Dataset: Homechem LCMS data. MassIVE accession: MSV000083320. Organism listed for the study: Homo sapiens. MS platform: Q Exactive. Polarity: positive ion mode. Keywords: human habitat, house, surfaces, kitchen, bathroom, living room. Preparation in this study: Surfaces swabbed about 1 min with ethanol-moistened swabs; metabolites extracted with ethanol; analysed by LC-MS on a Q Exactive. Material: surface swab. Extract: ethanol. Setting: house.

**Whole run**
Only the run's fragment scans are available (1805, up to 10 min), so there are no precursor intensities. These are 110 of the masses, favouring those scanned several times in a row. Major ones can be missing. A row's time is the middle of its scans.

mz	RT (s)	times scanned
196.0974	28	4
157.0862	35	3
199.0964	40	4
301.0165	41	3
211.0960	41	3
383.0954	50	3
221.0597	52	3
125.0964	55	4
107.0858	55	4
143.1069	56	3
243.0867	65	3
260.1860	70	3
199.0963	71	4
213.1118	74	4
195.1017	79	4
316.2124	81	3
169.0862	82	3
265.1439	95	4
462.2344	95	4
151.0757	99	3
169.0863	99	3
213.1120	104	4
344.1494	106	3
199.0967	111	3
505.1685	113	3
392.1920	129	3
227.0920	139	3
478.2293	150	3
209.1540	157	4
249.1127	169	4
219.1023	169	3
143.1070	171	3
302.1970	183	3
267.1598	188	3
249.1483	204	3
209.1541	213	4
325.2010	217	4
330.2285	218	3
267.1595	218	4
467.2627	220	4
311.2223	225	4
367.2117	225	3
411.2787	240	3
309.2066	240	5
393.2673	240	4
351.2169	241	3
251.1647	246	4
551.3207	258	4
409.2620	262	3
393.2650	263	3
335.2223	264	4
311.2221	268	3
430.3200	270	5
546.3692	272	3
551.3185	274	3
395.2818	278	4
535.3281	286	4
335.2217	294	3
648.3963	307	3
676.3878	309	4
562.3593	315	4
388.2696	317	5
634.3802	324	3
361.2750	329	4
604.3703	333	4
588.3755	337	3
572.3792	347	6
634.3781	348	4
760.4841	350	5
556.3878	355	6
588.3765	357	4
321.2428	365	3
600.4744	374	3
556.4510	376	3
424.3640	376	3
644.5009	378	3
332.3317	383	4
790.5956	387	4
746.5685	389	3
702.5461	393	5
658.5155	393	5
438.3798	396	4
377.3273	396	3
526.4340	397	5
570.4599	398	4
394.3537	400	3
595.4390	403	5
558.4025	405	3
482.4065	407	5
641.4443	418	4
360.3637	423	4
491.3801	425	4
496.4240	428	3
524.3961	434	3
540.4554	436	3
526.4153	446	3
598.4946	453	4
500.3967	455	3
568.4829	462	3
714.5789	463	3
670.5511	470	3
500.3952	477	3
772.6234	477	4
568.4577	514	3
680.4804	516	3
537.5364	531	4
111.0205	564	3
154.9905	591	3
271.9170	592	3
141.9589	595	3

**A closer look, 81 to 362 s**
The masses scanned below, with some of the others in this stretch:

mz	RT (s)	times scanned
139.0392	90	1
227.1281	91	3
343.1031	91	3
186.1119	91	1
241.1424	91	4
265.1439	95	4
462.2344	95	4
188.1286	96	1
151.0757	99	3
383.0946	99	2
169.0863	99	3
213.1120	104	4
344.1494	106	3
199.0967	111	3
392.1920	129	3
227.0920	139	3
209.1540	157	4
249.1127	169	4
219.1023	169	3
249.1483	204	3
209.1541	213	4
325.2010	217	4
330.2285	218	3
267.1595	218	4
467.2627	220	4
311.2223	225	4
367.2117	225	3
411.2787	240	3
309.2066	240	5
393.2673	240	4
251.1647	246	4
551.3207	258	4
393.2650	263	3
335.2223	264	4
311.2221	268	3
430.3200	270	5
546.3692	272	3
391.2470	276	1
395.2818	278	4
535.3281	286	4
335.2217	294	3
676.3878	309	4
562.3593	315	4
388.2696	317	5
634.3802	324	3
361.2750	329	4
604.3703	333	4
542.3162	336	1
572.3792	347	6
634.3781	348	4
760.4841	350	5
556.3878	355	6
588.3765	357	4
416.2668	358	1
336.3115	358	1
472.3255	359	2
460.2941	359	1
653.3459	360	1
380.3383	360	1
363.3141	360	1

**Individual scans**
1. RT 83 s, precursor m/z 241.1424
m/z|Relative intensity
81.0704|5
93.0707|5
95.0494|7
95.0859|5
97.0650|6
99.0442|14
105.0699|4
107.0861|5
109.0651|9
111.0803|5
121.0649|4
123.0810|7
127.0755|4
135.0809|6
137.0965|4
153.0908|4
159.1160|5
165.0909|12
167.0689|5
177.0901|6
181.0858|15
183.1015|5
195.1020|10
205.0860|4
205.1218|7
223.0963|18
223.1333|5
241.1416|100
Losses from the precursor: 2 H2O to 205.1218. Fragments with one fitting formula: 137.0965 C9H13O+, 127.0755 C7H11O2+, 121.0649 C8H9O+, 109.0651 C7H9O+, 107.0861 C8H11+, 105.0699 C8H9+, 99.0442 C5H7O2+, 97.0650 C6H9O+, 95.0859 C7H11+, 95.0494 C6H7O+, 93.0707 C7H9+, 81.0704 C6H9+.

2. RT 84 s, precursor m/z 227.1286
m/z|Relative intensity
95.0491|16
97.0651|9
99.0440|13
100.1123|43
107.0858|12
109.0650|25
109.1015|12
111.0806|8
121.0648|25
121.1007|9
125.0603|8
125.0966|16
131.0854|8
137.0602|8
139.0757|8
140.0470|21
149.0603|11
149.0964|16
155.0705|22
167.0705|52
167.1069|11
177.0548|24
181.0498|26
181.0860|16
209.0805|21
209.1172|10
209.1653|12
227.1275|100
C12H19O4+; most likely C12H18O4 as [M+H]+. No structure assigned. A better scan would help confirm this. Estimated probability 0.74.
Structure candidates for C12H18O4 [M+H]+, most likely first: 0.12 [(2E,6E)-8-acetyloxyocta-2,6-dienyl] acetate, CC(=O)OCC=CCCC=CCOC(C)=O; 0.88 none of these
Peak formulas, by exact mass: 227.1275 = precursor; 209.1172 = C12H17O3+; 181.0860 = C10H13O3+; 167.1069 = C10H15O2+; 167.0705 = C9H11O3+; 155.0705 = C8H11O3+; 149.0964 = C10H13O+; 149.0603 = C9H9O2+; 140.0470 = C7H8O3+•; 139.0757 = C8H11O2+; 137.0602 = C8H9O2+; 131.0854 = C10H11+; 125.0603 = C7H9O2+; 121.0648 = C8H9O+; 111.0806 = C7H11O+; 109.1015 = C8H13+; 109.0650 = C7H9O+; 107.0858 = C8H11+; 99.0440 = C5H7O2+; 97.0651 = C6H9O+; 95.0491 = C6H7O+

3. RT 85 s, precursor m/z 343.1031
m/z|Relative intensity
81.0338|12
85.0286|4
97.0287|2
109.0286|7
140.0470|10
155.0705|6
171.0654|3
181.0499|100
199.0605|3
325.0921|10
[M+H-H2O]+ of C15H20O10; a weak lead is COc1cc(C(=O)OCC2OC(O)C(O)C(O)C2O)cc(OC)c1O or something close to it. Estimated probability 0.59.
Peak formulas, by exact mass: 325.0921 = C15H17O8+; 181.0499 = C9H9O4+; 155.0705 = C8H11O3+; 140.0470 = C7H8O3+•; 109.0286 = C6H5O2+; 81.0338 = C5H5O+

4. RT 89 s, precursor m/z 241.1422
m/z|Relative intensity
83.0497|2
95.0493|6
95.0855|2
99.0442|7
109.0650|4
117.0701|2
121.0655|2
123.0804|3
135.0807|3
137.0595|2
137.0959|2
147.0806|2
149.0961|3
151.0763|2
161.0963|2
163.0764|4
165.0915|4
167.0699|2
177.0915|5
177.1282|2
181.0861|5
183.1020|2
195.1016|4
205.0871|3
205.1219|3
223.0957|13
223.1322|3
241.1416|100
Losses from the precursor: H2O to 223.1322, 2 H2O to 205.1219. Fragments with one fitting formula: 121.0655 C8H9O+, 109.0650 C7H9O+, 99.0442 C5H7O2+, 95.0855 C7H11+, 95.0493 C6H7O+, 83.0497 C5H7O+.

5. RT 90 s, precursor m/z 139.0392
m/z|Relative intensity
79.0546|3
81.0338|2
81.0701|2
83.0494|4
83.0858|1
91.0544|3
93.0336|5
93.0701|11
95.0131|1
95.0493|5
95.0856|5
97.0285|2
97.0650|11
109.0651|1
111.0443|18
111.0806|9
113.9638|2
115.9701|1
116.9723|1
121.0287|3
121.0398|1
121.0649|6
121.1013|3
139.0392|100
Composition C7H7O3+; not identified further.

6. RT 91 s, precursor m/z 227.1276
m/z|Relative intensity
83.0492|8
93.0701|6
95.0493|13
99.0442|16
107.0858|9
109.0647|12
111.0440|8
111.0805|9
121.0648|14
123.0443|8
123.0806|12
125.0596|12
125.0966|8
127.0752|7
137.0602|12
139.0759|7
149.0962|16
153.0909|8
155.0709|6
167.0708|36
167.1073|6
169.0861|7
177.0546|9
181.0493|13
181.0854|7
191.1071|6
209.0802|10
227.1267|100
Losses from the precursor: 2 H2O to 191.1071, C2H6O to 181.0854, C2H4O2 to 167.1073. Fragments with one fitting formula: 167.1073 C10H15O2+, 155.0709 C8H11O3+, 149.0962 C10H13O+, 123.0443 C7H7O2+, 121.0648 C8H9O+, 111.0805 C7H11O+, 107.0858 C8H11+, 99.0442 C5H7O2+, 95.0493 C6H7O+, 93.0701 C7H9+, 83.0492 C5H7O+.

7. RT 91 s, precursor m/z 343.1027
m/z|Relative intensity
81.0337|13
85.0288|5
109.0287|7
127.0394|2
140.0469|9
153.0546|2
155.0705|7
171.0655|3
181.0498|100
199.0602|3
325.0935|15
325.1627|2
[M+H-H2O]+ of C15H20O10; a weak lead is COc1cc(C(=O)OCC2OC(O)C(O)C(O)C2O)cc(OC)c1O or something close to it. Estimated probability 0.59. Likely class: Tannins.
Peak formulas, by exact mass: 325.0935 = C15H17O8+; 181.0498 = C9H9O4+; 155.0705 = C8H11O3+; 109.0287 = C6H5O2+; 85.0288 = C4H5O2+; 81.0337 = C5H5O+

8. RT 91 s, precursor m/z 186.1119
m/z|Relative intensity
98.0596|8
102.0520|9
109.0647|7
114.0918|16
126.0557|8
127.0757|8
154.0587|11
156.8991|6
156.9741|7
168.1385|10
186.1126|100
C9H16NO3+; most likely C9H15NO3 as [M+H]+. No structure assigned. Estimated probability 0.81.
Peak formulas, by exact mass: 186.1126 = precursor; 127.0757 = C7H11O2+; 126.0557 = C6H8NO2+; 114.0918 = C6H12NO+; 109.0647 = C7H9O+; 98.0596 = C5H8NO+

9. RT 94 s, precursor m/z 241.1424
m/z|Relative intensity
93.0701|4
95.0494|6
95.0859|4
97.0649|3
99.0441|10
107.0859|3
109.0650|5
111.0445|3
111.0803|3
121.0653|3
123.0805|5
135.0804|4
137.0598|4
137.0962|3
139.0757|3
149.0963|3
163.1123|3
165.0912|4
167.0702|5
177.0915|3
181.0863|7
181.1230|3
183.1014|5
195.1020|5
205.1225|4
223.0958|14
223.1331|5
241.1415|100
Fragments with one fitting formula: 163.1123 C11H15O+, 149.0963 C10H13O+, 137.0962 C9H13O+, 121.0653 C8H9O+, 111.0445 C6H7O2+, 109.0650 C7H9O+, 107.0859 C8H11+, 99.0441 C5H7O2+, 97.0649 C6H9O+, 95.0859 C7H11+, 95.0494 C6H7O+, 93.0701 C7H9+.

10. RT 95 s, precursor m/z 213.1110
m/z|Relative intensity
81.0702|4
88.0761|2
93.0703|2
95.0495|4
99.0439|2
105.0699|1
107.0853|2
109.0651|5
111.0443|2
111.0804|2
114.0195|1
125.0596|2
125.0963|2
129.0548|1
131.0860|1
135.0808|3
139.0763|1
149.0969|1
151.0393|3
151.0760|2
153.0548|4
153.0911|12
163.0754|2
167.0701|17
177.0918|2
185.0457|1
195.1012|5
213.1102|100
Tentative composition C9H18NaO4+. This spectrum alone may not be enough to confirm it. Estimated probability 0.59.
Peak formulas, by exact mass: 213.1102 = precursor; 153.0911 = C9H13O2+; 139.0763 = C8H11O2+; 129.0548 = C6H9O3+; 125.0596 = C7H9O2+; 111.0804 = C7H11O+; 111.0443 = C6H7O2+; 109.0651 = C7H9O+; 107.0853 = C8H11+; 105.0699 = C8H9+; 99.0439 = C5H7O2+; 95.0495 = C6H7O+; 93.0703 = C7H9+; 81.0702 = C6H9+

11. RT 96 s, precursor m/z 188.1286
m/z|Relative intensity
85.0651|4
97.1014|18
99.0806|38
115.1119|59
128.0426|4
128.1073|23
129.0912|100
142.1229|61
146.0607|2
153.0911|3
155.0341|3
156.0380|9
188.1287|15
Tentatively 2-amino-4-oxononanoic acid, CCCCCC(=O)CC(N)C(=O)O (C9H17NO3, [M+H]+). Estimated probability 0.52. Likely class: Carboxylic acids and derivatives.
Structure candidates for C9H17NO3 [M+H]+, most likely first: 0.52 2-amino-4-oxononanoic acid, CCCCCC(=O)CC(N)C(=O)O; 0.48 none of these
Peak formulas, by exact mass: 188.1287 = precursor; 142.1229 = C8H16NO+; 129.0912 = C7H13O2+; 128.1073 = C7H14NO+; 115.1119 = C7H15O+; 99.0806 = C6H11O+; 97.1014 = C7H13+

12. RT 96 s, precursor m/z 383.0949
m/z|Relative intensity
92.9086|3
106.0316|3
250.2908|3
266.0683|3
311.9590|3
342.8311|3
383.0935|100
Tentative composition C15H20NaO10+. A better scan would help confirm this.

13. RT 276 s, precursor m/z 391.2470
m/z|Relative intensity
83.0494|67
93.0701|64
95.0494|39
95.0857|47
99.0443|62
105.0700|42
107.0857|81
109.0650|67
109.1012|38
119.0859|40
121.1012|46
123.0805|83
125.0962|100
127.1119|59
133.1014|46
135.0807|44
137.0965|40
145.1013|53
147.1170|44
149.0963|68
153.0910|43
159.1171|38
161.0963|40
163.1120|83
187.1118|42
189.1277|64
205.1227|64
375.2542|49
Composition C23H35O5+; not identified further. Estimated probability 0.97.
Peak formulas, by exact mass: 205.1227 = C13H17O2+; 189.1277 = C13H17O+; 187.1118 = C13H15O+; 163.1120 = C11H15O+; 161.0963 = C11H13O+; 159.1171 = C12H15+; 153.0910 = C9H13O2+; 149.0963 = C10H13O+; 147.1170 = C11H15+; 145.1013 = C11H13+; 137.0965 = C9H13O+; 127.1119 = C8H15O+; 119.0859 = C9H11+; 109.1012 = C8H13+; 109.0650 = C7H9O+; 107.0857 = C8H11+; 105.0700 = C8H9+; 99.0443 = C5H7O2+; 95.0857 = C7H11+; 95.0494 = C6H7O+; 93.0701 = C7H9+; 83.0494 = C5H7O+

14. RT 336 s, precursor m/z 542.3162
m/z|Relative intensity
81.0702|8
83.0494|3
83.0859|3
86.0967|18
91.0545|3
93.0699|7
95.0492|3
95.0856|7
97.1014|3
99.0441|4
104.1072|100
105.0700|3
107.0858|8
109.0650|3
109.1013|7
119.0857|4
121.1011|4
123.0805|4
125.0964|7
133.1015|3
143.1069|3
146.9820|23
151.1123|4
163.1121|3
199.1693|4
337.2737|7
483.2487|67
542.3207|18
Tentative composition C28H48NO7S+. This spectrum alone may not be enough to confirm it. Estimated probability 0.63.
Peak formulas, by exact mass: 542.3207 = precursor; 337.2737 = C21H37O3+; 199.1693 = C12H23O2+; 151.1123 = C10H15O+; 119.0857 = C9H11+; 109.1013 = C8H13+; 107.0858 = C8H11+; 104.1072 = C5H14NO+; 99.0441 = C5H7O2+; 95.0856 = C7H11+; 93.0699 = C7H9+; 86.0967 = C5H12N+; 81.0702 = C6H9+

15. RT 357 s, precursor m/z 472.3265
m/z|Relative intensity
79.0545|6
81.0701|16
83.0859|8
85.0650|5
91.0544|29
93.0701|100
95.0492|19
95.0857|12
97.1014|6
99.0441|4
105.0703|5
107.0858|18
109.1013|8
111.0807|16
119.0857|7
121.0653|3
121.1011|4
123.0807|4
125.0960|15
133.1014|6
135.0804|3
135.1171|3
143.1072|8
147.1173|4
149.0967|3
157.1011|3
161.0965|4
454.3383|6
Tentative composition C25H46NO7+. Estimated probability 0.62.
Peak formulas, by exact mass: 143.1072 = C8H15O2+; 119.0857 = C9H11+; 111.0807 = C7H11O+; 109.1013 = C8H13+; 107.0858 = C8H11+; 105.0703 = C8H9+; 97.1014 = C7H13+; 95.0857 = C7H11+; 95.0492 = C6H7O+; 93.0701 = C7H9+; 91.0544 = C7H7+; 85.0650 = C5H9O+; 83.0859 = C6H11+; 81.0701 = C6H9+; 79.0545 = C6H7+

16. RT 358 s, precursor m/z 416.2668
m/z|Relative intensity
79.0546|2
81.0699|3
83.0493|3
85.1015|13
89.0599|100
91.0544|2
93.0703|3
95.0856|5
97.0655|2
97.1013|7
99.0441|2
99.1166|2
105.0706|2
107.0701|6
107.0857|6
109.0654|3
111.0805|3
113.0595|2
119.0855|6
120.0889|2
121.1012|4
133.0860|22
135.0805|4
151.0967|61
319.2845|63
[M+NH4]+ of C18H38O7S; a weak lead is 2-[2-(2-dodecoxyethoxy)ethoxy]ethyl hydrogen sulfate, CCCCCCCCCCCCOCCOCCOCCOS(=O)(=O)O or something close to it. Estimated probability 0.68.
Peak formulas, by exact mass: 319.2845 = C18H39O4+; 151.0967 = C6H15O4+; 119.0855 = C9H11+; 107.0857 = C8H11+; 107.0701 = C4H11O3+; 97.1013 = C7H13+; 95.0856 = C7H11+; 89.0599 = C4H9O2+; 85.1015 = C6H13+

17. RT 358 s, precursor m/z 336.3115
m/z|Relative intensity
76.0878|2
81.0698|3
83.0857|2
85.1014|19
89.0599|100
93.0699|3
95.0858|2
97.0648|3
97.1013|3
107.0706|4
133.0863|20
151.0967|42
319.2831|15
[M+NH4]+ of C18H38O4; probably Triethylene Glycol Monododecyl Ether, CCCCCCCCCCCCOCCOCCOCCO or a near isomer. Estimated probability 0.72.
Peak formulas, by exact mass: 151.0967 = C6H15O4+; 107.0706 = C4H11O3+; 85.1014 = C6H13+

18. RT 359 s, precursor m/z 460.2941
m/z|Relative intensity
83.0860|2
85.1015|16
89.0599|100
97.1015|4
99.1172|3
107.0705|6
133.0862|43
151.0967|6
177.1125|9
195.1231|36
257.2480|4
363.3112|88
[M+NH4]+ of C20H42O8S; probably CCCCCCCCCCCCOCCOCCOCCOCCOS(=O)(=O)O or a near isomer. Estimated probability 0.75.
Peak formulas, by exact mass: 363.3112 = C20H43O5+; 257.2480 = C16H33O2+; 195.1231 = C8H19O5+; 177.1125 = C8H17O4+; 151.0967 = C6H15O4+; 107.0705 = C4H11O3+; 89.0599 = C4H9O2+; 85.1015 = C6H13+

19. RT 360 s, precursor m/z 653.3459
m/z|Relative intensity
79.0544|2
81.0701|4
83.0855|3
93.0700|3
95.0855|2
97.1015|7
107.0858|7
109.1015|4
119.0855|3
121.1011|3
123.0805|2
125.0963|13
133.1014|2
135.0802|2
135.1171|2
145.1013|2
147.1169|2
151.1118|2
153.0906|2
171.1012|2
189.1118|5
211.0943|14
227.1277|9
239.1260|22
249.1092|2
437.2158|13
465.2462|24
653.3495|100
Fragments with one fitting formula: 151.1118 C10H15O+, 147.1169 C11H15+, 145.1013 C11H13+, 135.1171 C10H15+, 119.0855 C9H11+, 109.1015 C8H13+, 107.0858 C8H11+, 97.1015 C7H13+, 95.0855 C7H11+, 93.0700 C7H9+, 83.0855 C6H11+, 81.0701 C6H9+, 79.0544 C6H7+.

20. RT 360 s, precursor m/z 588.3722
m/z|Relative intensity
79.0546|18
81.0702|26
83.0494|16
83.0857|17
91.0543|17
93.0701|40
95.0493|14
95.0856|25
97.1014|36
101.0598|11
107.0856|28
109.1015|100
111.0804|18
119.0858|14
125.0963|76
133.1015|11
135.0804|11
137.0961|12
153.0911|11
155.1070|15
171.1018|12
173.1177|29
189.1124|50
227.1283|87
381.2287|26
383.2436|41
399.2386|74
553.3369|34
Tentative composition C30H54NO10+.
Peak formulas, by exact mass: 553.3369 = C30H49O9+; 399.2386 = C21H35O7+; 383.2436 = C21H35O6+; 381.2287 = C21H33O6+; 227.1283 = C12H19O4+; 189.1124 = C9H17O4+; 173.1177 = C9H17O3+; 171.1018 = C9H15O3+; 155.1070 = C9H15O2+; 153.0911 = C9H13O2+; 137.0961 = C9H13O+; 119.0858 = C9H11+; 111.0804 = C7H11O+; 109.1015 = C8H13+; 107.0856 = C8H11+; 101.0598 = C5H9O2+; 97.1014 = C7H13+; 95.0856 = C7H11+; 95.0493 = C6H7O+; 93.0701 = C7H9+; 91.0543 = C7H7+; 83.0857 = C6H11+; 83.0494 = C5H7O+; 81.0702 = C6H9+; 79.0546 = C6H7+

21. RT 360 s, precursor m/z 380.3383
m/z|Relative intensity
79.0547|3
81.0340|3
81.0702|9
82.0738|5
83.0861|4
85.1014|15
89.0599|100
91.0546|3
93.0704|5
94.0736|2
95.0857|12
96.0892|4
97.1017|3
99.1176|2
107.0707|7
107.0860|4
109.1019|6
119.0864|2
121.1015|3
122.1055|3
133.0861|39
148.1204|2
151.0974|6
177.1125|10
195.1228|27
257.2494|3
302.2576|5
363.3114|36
[M+NH4]+ of C20H42O5; probably 3,6,9,12-Tetraoxatetracosan-1-ol, CCCCCCCCCCCCOCCOCCOCCOCCO or a near isomer. Estimated probability 0.79.
Peak formulas, by exact mass: 363.3114 = C20H43O5+; 195.1228 = C8H19O5+; 151.0974 = C6H15O4+; 109.1019 = C8H13+; 107.0707 = C4H11O3+; 95.0857 = C7H11+; 93.0704 = C7H9+; 85.1014 = C6H13+; 81.0702 = C6H9+

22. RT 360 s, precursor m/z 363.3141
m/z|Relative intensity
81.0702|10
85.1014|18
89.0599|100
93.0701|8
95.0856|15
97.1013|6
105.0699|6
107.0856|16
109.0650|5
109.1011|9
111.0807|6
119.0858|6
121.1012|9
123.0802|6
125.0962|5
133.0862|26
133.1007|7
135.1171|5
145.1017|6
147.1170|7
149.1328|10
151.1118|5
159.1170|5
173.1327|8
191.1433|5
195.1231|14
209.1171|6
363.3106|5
Fragments with one fitting formula: 149.1328 C11H17+, 147.1170 C11H15+, 145.1017 C11H13+, 119.0858 C9H11+, 111.0807 C7H11O+, 109.1011 C8H13+, 109.0650 C7H9O+, 107.0856 C8H11+, 105.0699 C8H9+, 97.1013 C7H13+, 95.0856 C7H11+, 93.0701 C7H9+, 89.0599 C4H9O2+, 85.1014 C6H13+, 81.0702 C6H9+. Often a marker: 89.0599 (polyethylene glycol unit); isomers are possible.

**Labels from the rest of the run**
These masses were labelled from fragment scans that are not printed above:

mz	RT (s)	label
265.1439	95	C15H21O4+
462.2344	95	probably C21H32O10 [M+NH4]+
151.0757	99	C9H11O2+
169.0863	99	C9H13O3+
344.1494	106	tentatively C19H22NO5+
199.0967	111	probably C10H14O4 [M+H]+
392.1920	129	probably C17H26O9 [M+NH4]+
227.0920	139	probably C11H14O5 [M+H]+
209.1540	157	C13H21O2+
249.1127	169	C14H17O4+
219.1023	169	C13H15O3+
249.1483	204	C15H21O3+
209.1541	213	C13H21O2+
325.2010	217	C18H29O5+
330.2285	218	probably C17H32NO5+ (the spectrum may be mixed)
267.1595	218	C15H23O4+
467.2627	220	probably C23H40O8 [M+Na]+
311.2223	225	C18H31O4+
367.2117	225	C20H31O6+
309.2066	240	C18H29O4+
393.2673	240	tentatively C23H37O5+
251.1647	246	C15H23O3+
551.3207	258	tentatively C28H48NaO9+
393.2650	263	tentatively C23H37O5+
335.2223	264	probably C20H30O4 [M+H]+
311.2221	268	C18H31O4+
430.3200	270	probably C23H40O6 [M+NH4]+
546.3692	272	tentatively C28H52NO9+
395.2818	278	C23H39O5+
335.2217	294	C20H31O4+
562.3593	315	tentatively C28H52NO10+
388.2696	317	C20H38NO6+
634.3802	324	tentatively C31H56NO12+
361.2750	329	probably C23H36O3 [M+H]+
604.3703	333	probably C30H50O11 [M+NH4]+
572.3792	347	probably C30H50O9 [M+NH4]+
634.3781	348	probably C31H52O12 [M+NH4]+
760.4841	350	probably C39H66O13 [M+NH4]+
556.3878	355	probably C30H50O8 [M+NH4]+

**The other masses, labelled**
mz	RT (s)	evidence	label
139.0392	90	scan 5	probably C7H7O3+
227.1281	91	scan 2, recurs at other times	probably C12H18O4 [M+H]+ (perhaps background, or a peak's tail)
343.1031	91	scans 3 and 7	tentatively COc1cc(C(=O)OCC2OC(O)C(O)C(O)C2O)cc(OC)c1O or an isomer, C15H20O10 [M+H-H2O]+
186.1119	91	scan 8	probably C9H15NO3 [M+H]+
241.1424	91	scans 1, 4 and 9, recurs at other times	not assigned (perhaps background, or a peak's tail)
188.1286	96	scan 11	tentatively 2-amino-4-oxononanoic acid, C9H17NO3 [M+H]+
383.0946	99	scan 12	tentatively C15H20NaO10+
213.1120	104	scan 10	tentatively C9H18NaO4+
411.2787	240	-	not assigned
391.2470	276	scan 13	C23H35O5+
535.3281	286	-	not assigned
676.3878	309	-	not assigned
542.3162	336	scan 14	tentatively C28H48NO7S+
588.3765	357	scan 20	tentatively C30H54NO10+
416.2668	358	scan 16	tentatively 2-[2-(2-dodecoxyethoxy)ethoxy]ethyl hydrogen sulfate or an isomer, C18H38O7S [M+NH4]+, usually a lab contaminant
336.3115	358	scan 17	likely Triethylene Glycol Monododecyl Ether or an isomer, C18H38O4 [M+NH4]+, usually a lab contaminant
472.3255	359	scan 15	tentatively C25H46NO7+
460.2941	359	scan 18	likely CCCCCCCCCCCCOCCOCCOCCOCCOS(=O)(=O)O or an isomer, C20H42O8S [M+NH4]+, usually a lab contaminant
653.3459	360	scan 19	not assigned
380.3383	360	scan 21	likely 3,6,9,12-Tetraoxatetracosan-1-ol or an isomer, C20H42O5 [M+NH4]+, usually a lab contaminant
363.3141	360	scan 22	not assigned